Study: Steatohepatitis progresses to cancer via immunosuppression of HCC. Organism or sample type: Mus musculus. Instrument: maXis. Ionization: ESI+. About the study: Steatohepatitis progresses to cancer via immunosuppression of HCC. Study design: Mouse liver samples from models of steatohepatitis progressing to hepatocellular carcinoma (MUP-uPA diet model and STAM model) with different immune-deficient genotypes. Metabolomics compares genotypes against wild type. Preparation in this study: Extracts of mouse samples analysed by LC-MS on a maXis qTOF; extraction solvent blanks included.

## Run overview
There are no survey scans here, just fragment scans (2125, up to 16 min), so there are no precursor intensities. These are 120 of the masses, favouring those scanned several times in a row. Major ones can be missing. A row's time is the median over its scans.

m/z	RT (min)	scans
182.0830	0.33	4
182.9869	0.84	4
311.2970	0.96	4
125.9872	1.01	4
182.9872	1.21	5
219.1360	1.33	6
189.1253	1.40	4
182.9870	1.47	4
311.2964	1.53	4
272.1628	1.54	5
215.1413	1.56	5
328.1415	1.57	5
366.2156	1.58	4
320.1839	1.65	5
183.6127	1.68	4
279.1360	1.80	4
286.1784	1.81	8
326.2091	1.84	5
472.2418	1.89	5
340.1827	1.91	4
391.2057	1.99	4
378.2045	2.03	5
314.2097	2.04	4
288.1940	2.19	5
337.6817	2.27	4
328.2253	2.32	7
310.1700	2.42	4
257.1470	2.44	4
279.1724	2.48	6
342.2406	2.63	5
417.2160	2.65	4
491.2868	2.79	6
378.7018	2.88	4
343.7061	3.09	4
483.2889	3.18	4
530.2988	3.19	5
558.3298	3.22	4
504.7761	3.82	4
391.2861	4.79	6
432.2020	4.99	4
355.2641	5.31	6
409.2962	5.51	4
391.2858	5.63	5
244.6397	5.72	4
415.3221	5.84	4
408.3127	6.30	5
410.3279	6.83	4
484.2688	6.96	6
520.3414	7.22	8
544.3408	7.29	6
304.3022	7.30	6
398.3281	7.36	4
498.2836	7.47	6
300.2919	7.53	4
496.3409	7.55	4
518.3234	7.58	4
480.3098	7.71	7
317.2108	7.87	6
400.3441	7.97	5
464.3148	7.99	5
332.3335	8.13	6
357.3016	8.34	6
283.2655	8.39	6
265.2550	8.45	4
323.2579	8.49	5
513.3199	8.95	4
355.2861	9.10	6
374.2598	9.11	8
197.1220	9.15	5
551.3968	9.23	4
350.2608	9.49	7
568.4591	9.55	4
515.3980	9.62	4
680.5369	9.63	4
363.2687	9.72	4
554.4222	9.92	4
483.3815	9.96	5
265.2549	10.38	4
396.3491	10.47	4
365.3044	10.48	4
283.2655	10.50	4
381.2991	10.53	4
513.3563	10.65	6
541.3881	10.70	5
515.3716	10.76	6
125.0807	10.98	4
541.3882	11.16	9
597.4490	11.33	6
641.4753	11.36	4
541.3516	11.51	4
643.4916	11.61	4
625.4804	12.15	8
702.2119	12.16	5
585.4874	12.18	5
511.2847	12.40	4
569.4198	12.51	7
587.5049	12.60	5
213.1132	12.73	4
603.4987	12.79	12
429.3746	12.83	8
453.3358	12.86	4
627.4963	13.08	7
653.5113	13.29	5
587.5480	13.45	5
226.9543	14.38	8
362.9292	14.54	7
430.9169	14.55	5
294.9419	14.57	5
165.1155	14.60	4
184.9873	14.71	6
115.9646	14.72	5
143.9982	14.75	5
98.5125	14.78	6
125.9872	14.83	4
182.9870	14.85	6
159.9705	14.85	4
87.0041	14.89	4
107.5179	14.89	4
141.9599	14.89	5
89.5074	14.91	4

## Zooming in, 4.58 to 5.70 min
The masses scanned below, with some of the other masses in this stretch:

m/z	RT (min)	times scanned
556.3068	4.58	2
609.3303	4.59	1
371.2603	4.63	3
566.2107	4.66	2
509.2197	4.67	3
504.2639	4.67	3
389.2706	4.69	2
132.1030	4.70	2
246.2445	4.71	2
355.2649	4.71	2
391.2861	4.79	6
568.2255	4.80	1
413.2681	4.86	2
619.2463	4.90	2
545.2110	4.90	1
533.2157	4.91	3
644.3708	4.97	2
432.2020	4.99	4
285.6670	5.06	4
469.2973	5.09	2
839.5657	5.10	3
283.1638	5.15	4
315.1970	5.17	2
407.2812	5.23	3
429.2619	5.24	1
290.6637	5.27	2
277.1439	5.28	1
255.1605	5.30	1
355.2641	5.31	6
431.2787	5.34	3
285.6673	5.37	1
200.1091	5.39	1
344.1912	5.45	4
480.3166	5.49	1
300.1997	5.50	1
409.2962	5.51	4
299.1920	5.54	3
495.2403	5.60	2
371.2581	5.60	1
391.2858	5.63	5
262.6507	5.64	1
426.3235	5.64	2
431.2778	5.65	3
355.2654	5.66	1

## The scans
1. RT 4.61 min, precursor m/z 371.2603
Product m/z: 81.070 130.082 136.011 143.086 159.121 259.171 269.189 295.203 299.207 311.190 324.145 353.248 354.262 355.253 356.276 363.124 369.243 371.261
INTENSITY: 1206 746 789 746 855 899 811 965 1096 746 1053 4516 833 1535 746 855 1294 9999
Ion formula probably C24H35O3+.

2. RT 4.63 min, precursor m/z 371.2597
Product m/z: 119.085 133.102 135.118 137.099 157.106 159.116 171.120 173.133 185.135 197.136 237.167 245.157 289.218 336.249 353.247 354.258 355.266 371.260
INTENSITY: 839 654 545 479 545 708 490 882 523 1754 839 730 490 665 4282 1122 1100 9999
Ion formula C24H35O3+; adduct and structure open. (p = 0.99).
Peak formulas, by exact mass: 371.260: C24H35O3+ precursor; 353.247: C24H33O2+ (H2O lost); 289.218: C19H29O2+ (C5H6O lost); 245.157: C16H21O2+; 237.167: C18H21+; 185.135: C14H17+; 173.133: C13H17+; 159.116: C12H15+; 137.099: C9H13O+; 135.118: C10H15+; 133.102: C10H13+; 119.085: C9H11+

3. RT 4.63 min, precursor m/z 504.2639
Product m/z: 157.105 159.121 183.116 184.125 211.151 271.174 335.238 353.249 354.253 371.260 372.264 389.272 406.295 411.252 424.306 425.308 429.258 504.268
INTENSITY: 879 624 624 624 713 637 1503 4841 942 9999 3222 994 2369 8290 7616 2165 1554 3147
Ion formula probably C24H42NO8S+. This scan alone may not settle the call. (p = 0.81).
Peak formulas, by exact mass: 424.306: C24H42NO5+ (SO3 lost); 389.272: C21H41O4S+; 371.260: C21H39O3S+; 353.249: C21H37O2S+; 271.174: C15H27O2S+; 183.116: C14H15+; 159.121: C9H19S+; 157.105: C9H17S+

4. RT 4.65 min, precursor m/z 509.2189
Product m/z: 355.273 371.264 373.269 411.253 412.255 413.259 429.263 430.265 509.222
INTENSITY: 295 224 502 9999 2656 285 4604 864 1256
Ion C24H38NaO8S+, likely [M+Na]+ of C24H38O8S; structure open. (p = 0.98).
Peak formulas, by exact mass: 509.222: C24H38NaO8S+ precursor; 429.263: C24H38NaO5+ (SO3 lost); 411.253: C24H36NaO4+ (H2O4S lost); 373.269: C22H38NaO3+
Ranked candidates for C24H38O8S [M+Na]+: CC(CCC(=O)O)C1CCC2C3C(O)CC4CC(OS(=O)(=O)O)CCC4(C)C3CC(=O)C12C (in silico) 0.13; CC(CCC(=O)O)C1CCC2C3C(OS(=O)(=O)O)CC4CC(=O)CCC4(C)C3CC(O)C12C 0.13; CC(CCC(=O)O)C1CCC2C3C(=O)CC4CC(O)CCC4(C)C3CC(OS(=O)(=O)O)C12C (in silico) 0.03; other 0.71

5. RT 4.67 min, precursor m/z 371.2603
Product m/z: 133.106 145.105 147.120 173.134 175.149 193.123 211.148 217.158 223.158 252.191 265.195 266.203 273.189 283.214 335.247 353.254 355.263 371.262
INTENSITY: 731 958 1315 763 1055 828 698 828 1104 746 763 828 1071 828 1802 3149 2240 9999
Ion formula probably C24H35O3+.

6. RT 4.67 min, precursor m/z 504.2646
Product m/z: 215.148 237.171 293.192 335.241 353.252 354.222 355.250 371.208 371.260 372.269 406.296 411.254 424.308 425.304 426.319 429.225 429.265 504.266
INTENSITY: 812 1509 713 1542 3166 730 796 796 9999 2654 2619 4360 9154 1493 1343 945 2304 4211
Comes out with scan 4, and the two masses fit one molecule, C24H38O8S, as [M+Na]+ there and [M+NH4]+ here. So this ion is probably C24H42NO8S+.
Peak formulas, by exact mass: 504.266: C24H42NO8S+ precursor; 429.265: C23H41O5S+ (CHNO3 lost); 424.308: C24H42NO5+ (SO3 lost); 411.254: C23H39O4S+ (CH3NO4 lost); 406.296: C24H40NO4+ (H2O4S lost); 371.260: C21H39O3S+; 355.250: C20H35O5+; 293.192: C21H25O+; 215.148: C12H23OS+

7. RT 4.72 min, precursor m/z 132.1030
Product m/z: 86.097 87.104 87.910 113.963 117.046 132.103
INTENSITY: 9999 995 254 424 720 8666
[M+H]+ of C6H13NO2; a weak lead is Leucine, CC(C)CC(N)C(=O)O or something close to it. (p = 0.61).
Peak formulas, by exact mass: 132.103: C6H14NO2+ precursor; 86.097: C5H12N+ (CH2O2 lost)

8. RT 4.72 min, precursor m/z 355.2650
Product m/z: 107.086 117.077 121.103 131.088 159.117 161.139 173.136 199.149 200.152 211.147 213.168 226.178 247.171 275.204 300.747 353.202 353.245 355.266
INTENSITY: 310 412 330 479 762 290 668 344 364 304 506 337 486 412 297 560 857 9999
Ion formula C24H35O2+; adduct and structure open. This scan alone may not settle the call.

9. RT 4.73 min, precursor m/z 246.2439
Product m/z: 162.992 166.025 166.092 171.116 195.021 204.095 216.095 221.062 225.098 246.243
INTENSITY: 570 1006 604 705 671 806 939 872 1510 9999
Ion formula probably C14H32NO2+. This scan alone may not settle the call.

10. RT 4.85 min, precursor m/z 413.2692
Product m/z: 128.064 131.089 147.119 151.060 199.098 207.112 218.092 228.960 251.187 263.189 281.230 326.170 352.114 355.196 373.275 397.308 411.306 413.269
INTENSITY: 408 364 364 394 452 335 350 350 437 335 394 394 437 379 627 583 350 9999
Ion formula probably C24H38NaO4+. This scan alone may not settle the call.

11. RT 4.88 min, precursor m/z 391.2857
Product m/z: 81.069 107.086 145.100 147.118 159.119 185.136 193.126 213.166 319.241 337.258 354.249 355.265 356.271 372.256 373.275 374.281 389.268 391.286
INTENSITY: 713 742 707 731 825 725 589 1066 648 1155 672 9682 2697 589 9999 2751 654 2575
Tentative: cholic acid (C24H40O5, [M+H-H2O]+), C1(C(C)CCC(=O)O)CCC2C3C(O)CC4CC(O)CCC4(C)C3CC(O)C12C, or a close isomer.
Peak formulas, by exact mass: 391.286: C24H39O4+ precursor; 373.275: C24H37O3+ (H2O lost); 355.265: C24H35O2+ (2 H2O lost); 319.241: C24H31+; 213.166: C16H21+; 185.136: C14H17+; 159.119: C12H15+; 147.118: C11H15+; 107.086: C8H11+; 81.069: C6H9+

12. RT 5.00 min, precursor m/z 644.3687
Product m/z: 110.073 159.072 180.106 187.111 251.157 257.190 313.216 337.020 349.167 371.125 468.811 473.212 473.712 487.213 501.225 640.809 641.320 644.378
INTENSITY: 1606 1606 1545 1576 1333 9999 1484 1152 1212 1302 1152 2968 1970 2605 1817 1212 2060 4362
Candidate ion formulas, none certain: C29H60NO10P2+, score 0.08. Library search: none.

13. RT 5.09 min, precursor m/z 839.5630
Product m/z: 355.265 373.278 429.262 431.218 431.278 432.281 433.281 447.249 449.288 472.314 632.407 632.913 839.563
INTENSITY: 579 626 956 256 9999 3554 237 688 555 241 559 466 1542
Ion formula C48H80NaO10+; adduct and structure open. This scan alone may not settle the call. (p = 0.91).
Peak formulas, by exact mass: 839.563: C48H80NaO10+ precursor; 447.249: C27H36NaO4+

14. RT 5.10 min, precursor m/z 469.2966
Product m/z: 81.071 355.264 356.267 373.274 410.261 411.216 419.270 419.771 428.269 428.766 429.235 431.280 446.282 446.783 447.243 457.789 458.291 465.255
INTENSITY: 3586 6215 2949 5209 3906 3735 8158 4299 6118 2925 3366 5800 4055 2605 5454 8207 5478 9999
Small ions: 81.071 C6H9+. No formula scored well. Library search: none.

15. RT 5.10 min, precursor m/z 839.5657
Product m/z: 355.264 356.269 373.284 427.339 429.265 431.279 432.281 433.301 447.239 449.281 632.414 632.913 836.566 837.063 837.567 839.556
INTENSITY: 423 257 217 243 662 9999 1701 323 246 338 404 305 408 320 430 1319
Ion formula C48H80NaO10+; adduct and structure open. This scan alone may not settle the call. (p = 0.96)

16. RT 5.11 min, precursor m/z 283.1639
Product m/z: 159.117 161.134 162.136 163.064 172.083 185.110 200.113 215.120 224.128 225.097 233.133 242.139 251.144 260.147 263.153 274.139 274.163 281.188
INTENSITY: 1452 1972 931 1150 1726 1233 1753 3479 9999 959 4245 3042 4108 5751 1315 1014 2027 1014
Ion formula probably C12H24N2NaO4+. This scan alone may not settle the call. Much of the strong signal is not assigned to this ion.

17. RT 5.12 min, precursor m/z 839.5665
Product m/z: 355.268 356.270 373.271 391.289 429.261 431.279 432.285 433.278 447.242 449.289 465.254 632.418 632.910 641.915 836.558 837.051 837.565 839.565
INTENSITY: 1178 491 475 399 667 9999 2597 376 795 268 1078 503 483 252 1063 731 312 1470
Ion formula C48H80NaO10+; adduct and structure open. This scan alone may not settle the call. (p = 0.95).
Peak formulas, by exact mass: 839.565: C48H80NaO10+ precursor; 373.271: C22H38NaO3+; 355.268: C24H35O2+

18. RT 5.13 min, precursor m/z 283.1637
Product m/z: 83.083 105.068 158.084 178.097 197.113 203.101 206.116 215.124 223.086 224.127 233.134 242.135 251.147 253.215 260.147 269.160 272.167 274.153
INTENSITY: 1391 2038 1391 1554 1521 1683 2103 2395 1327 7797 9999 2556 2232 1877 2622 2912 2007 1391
Ion formula probably C12H24N2NaO4+. This scan alone may not settle the call.

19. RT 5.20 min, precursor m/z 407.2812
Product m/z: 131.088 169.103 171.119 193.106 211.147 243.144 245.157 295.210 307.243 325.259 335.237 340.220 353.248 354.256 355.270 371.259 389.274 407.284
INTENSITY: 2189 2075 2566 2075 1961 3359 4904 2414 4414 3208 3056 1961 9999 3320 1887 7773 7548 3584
Likely 3-alpha-7-beta-12-keto, CC(CCC(=O)O)C1CCC2C3C(O)CC4CC(O)CCC4(C)C3CC(=O)C12C (C24H38O5, [M+H]+). (p = 0.77).
Peak formulas, by exact mass: 407.284: C24H39O5+ precursor; 389.274: C24H37O4+ (H2O lost); 371.259: C24H35O3+ (2 H2O lost); 353.248: C24H33O2+ (3 H2O lost); 335.237: C24H31O+; 307.243: C23H31+; 295.210: C21H27O+; 245.157: C16H21O2+; 171.119: C13H15+; 169.103: C13H13+; 131.088: C10H11+
Ranked candidates for C24H38O5 [M+H]+: 3-alpha-7-beta-12-keto, CC(CCC(=O)O)C1CCC2C3C(O)CC4CC(O)CCC4(C)C3CC(=O)C12C 0.77; 3alpha,12beta-Dihydroxy-11-oxo-5beta-cholan-24-oic Acid, CC(CCC(=O)O)C1CCC2C3CCC4CC(O)CCC4(C)C3C(=O)C(O)C12C 0.05; CC(CCC(=O)O)C1CC(=O)C2C3CCC4CC(O)CCC4(C)C3CC(O)C12C 0.03; other 0.15

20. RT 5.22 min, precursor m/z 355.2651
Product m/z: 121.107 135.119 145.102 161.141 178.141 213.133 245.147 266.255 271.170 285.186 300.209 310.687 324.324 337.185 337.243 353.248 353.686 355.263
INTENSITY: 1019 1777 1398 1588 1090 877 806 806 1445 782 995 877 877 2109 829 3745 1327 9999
Ion formula probably C24H35O2+.

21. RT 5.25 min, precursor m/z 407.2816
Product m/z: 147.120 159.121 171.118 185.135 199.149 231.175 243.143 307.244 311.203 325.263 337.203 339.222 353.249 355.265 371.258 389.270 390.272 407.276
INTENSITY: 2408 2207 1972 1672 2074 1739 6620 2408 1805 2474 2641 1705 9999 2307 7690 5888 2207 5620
Neutral losses: H2O to 389.270, 2 H2O to 371.258, 3 H2O to 353.249, C5H8 to 339.222. No formula scored well. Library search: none.

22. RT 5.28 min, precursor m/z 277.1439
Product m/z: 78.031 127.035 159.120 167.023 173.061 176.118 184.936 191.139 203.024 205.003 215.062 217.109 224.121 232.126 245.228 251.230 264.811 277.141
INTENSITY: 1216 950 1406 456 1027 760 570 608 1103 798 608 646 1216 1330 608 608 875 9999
Ion formula probably C14H22NaO4+. Another ion of the same compound would help confirm this.

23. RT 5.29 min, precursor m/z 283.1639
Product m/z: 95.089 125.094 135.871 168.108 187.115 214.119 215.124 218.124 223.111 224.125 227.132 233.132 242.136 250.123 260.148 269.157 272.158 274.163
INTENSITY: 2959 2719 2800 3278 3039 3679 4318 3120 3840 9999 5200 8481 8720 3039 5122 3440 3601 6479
Ion formula probably C12H24N2NaO4+. This scan alone may not settle the call. Much of the strong signal is not assigned to this ion.

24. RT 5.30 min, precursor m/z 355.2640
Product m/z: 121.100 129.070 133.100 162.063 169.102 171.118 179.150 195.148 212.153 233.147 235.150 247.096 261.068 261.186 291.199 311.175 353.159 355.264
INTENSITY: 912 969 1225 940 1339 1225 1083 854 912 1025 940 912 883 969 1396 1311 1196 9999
Ion formula probably C24H35O2+. This scan alone may not settle the call.

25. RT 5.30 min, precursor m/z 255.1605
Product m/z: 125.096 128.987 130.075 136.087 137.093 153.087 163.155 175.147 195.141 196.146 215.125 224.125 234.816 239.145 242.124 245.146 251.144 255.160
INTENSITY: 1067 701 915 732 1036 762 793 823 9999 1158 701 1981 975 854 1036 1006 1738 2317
Ion formula probably C14H23O4+. This scan alone may not settle the call. (p = 0.77).
Peak formulas, by exact mass: 255.160: C14H23O4+ precursor; 195.141: C12H19O2+ (C2H4O2 lost); 175.147: C13H19+ (CH4O4 lost); 125.096: C8H13O+

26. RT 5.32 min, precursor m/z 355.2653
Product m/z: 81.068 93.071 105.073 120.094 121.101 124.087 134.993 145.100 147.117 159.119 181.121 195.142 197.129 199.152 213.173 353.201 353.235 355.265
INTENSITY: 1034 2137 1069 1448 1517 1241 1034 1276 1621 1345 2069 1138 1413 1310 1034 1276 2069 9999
Ion formula probably C24H35O2+.

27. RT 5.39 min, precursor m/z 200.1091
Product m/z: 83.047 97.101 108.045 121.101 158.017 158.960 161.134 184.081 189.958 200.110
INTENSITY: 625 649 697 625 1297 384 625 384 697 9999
Ion formula probably C13H14NO+. This scan alone may not settle the call.

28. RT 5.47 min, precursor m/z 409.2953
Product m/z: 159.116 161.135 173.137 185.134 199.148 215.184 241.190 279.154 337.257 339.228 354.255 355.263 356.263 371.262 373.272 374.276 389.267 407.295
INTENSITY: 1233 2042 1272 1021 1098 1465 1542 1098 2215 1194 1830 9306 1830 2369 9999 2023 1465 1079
Ion formula C24H41O5+; adduct and structure open. (p = 0.97). Class: Steroids and steroid derivatives.
Peak formulas, by exact mass: 373.272: C24H37O3+ (2 H2O lost); 355.263: C24H35O2+ (3 H2O lost); 337.257: C24H33O+; 199.148: C15H19+; 185.134: C14H17+; 161.135: C12H17+; 159.116: C12H15+
Ranked candidates for C24H40O5 [M+H]+: Muricholic acid, CC(CCC(=O)O)C1CCC2C3C(O)C(O)C4CC(O)CCC4(C)C3CCC12C 0.07; cholic acid, CC(CCC(=O)O)C1CCC2C3C(O)CC4CC(O)CCC4(C)C3CC(O)C12C 0.03; 1beta,3alpha,7alpha-Trihydroxy-5beta-cholan-24-oic Acid, CC(CCC(=O)O)C1CCC2C3C(O)CC4CC(O)CC(O)C4(C)C3CCC12C 0.03; other 0.87

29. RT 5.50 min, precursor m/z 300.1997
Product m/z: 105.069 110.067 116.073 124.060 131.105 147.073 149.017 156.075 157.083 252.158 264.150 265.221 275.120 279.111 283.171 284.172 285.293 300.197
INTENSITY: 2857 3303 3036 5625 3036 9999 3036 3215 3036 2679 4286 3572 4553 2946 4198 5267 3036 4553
Ion formula probably C16H30NO2S+. This scan alone may not settle the call.

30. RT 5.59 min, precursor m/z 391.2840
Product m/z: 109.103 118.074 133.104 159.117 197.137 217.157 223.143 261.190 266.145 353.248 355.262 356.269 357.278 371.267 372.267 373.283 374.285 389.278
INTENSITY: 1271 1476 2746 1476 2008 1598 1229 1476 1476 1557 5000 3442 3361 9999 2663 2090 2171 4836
Ion formula C24H39O4+; adduct and structure open. This scan alone may not settle the call.

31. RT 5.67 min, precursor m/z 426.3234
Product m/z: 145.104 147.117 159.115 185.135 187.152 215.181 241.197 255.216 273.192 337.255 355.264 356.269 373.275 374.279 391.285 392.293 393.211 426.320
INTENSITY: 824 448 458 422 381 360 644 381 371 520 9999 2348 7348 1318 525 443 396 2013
[M+NH4]+ of C24H40O5. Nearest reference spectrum cholic acid, CC(CCC(=O)O)C1CCC2C3C(O)CC4CC(O)CCC4(C)C3CC(O)C12C; the fit is partial, so an isomer is as likely.
Peak formulas, by exact mass: 426.320: C24H44NO5+ precursor; 391.285: C24H39O4+ (H2O + NH3 lost); 373.275: C24H37O3+ (2 H2O + NH3 lost); 355.264: C24H35O2+; 337.255: C24H33O+; 185.135: C14H17+; 147.117: C11H15+; 145.104: C11H13+

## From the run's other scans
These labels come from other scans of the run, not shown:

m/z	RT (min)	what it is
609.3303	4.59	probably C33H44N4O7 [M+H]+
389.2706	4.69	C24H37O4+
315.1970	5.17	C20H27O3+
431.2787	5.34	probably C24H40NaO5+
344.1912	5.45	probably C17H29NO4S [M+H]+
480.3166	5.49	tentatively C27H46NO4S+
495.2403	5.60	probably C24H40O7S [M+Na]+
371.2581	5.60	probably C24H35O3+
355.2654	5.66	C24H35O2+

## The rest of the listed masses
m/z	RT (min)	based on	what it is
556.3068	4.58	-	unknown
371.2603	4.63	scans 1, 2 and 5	tentatively C24H35O3+
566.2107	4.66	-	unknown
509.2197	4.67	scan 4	probably C24H38O8S [M+Na]+
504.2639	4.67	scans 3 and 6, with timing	probably [M+NH4]+ of the molecule that gives 509.2197 (C24H38O8S)
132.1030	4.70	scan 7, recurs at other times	tentatively Leucine or an isomer, C6H13NO2 [M+H]+ (perhaps background, or a peak's tail)
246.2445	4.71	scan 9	tentatively C14H32NO2+
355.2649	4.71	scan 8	probably C24H35O2+
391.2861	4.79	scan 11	tentatively cholic acid or an isomer, C24H40O5 [M+H-H2O]+
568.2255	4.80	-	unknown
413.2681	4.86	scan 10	tentatively C24H38NaO4+
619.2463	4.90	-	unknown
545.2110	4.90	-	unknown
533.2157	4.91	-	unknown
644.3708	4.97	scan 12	unknown
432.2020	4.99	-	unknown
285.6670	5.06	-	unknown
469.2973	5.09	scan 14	unknown
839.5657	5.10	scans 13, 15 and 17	probably C48H80NaO10+
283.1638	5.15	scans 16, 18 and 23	tentatively C12H24N2NaO4+ (the spectrum may be mixed)
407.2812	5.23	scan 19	likely 3-alpha-7-beta-12-keto, C24H38O5 [M+H]+
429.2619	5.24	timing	probably [M+Na]+ of the molecule that gives 407.2812 (likely 3-alpha-7-beta-12-keto)
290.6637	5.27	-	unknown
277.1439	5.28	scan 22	tentatively C14H22NaO4+
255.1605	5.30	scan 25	tentatively C14H23O4+
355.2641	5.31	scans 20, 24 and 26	tentatively C24H35O2+
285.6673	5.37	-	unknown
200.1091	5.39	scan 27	tentatively C13H14NO+
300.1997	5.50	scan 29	tentatively C16H30NO2S+
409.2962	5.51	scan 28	C24H41O5+
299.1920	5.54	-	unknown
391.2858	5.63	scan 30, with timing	probably [M+H-H2O]+ of the molecule that gives 426.3235 (tentatively cholic acid or an isomer)
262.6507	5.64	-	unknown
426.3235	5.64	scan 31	tentatively cholic acid or an isomer, C24H40O5 [M+NH4]+
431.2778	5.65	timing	probably [M+Na]+ of the molecule that gives 426.3235 (tentatively cholic acid or an isomer)

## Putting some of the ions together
- At 4.67 min, 2 masses probably come from one molecule, C24H38O8S: 509.2197 [M+Na]+ and 504.2639 [M+NH4]+.
- At 5.23 min, 2 masses probably come from one molecule, likely 3-alpha-7-beta-12-keto (C24H38O5): 407.2812 [M+H]+ and 429.2619 [M+Na]+.
- At 5.64 min, 3 masses probably come from one molecule, tentatively cholic acid or an isomer (C24H40O5): 426.3235 [M+NH4]+, 431.2778 [M+Na]+ and 391.2858 [M+H-H2O]+.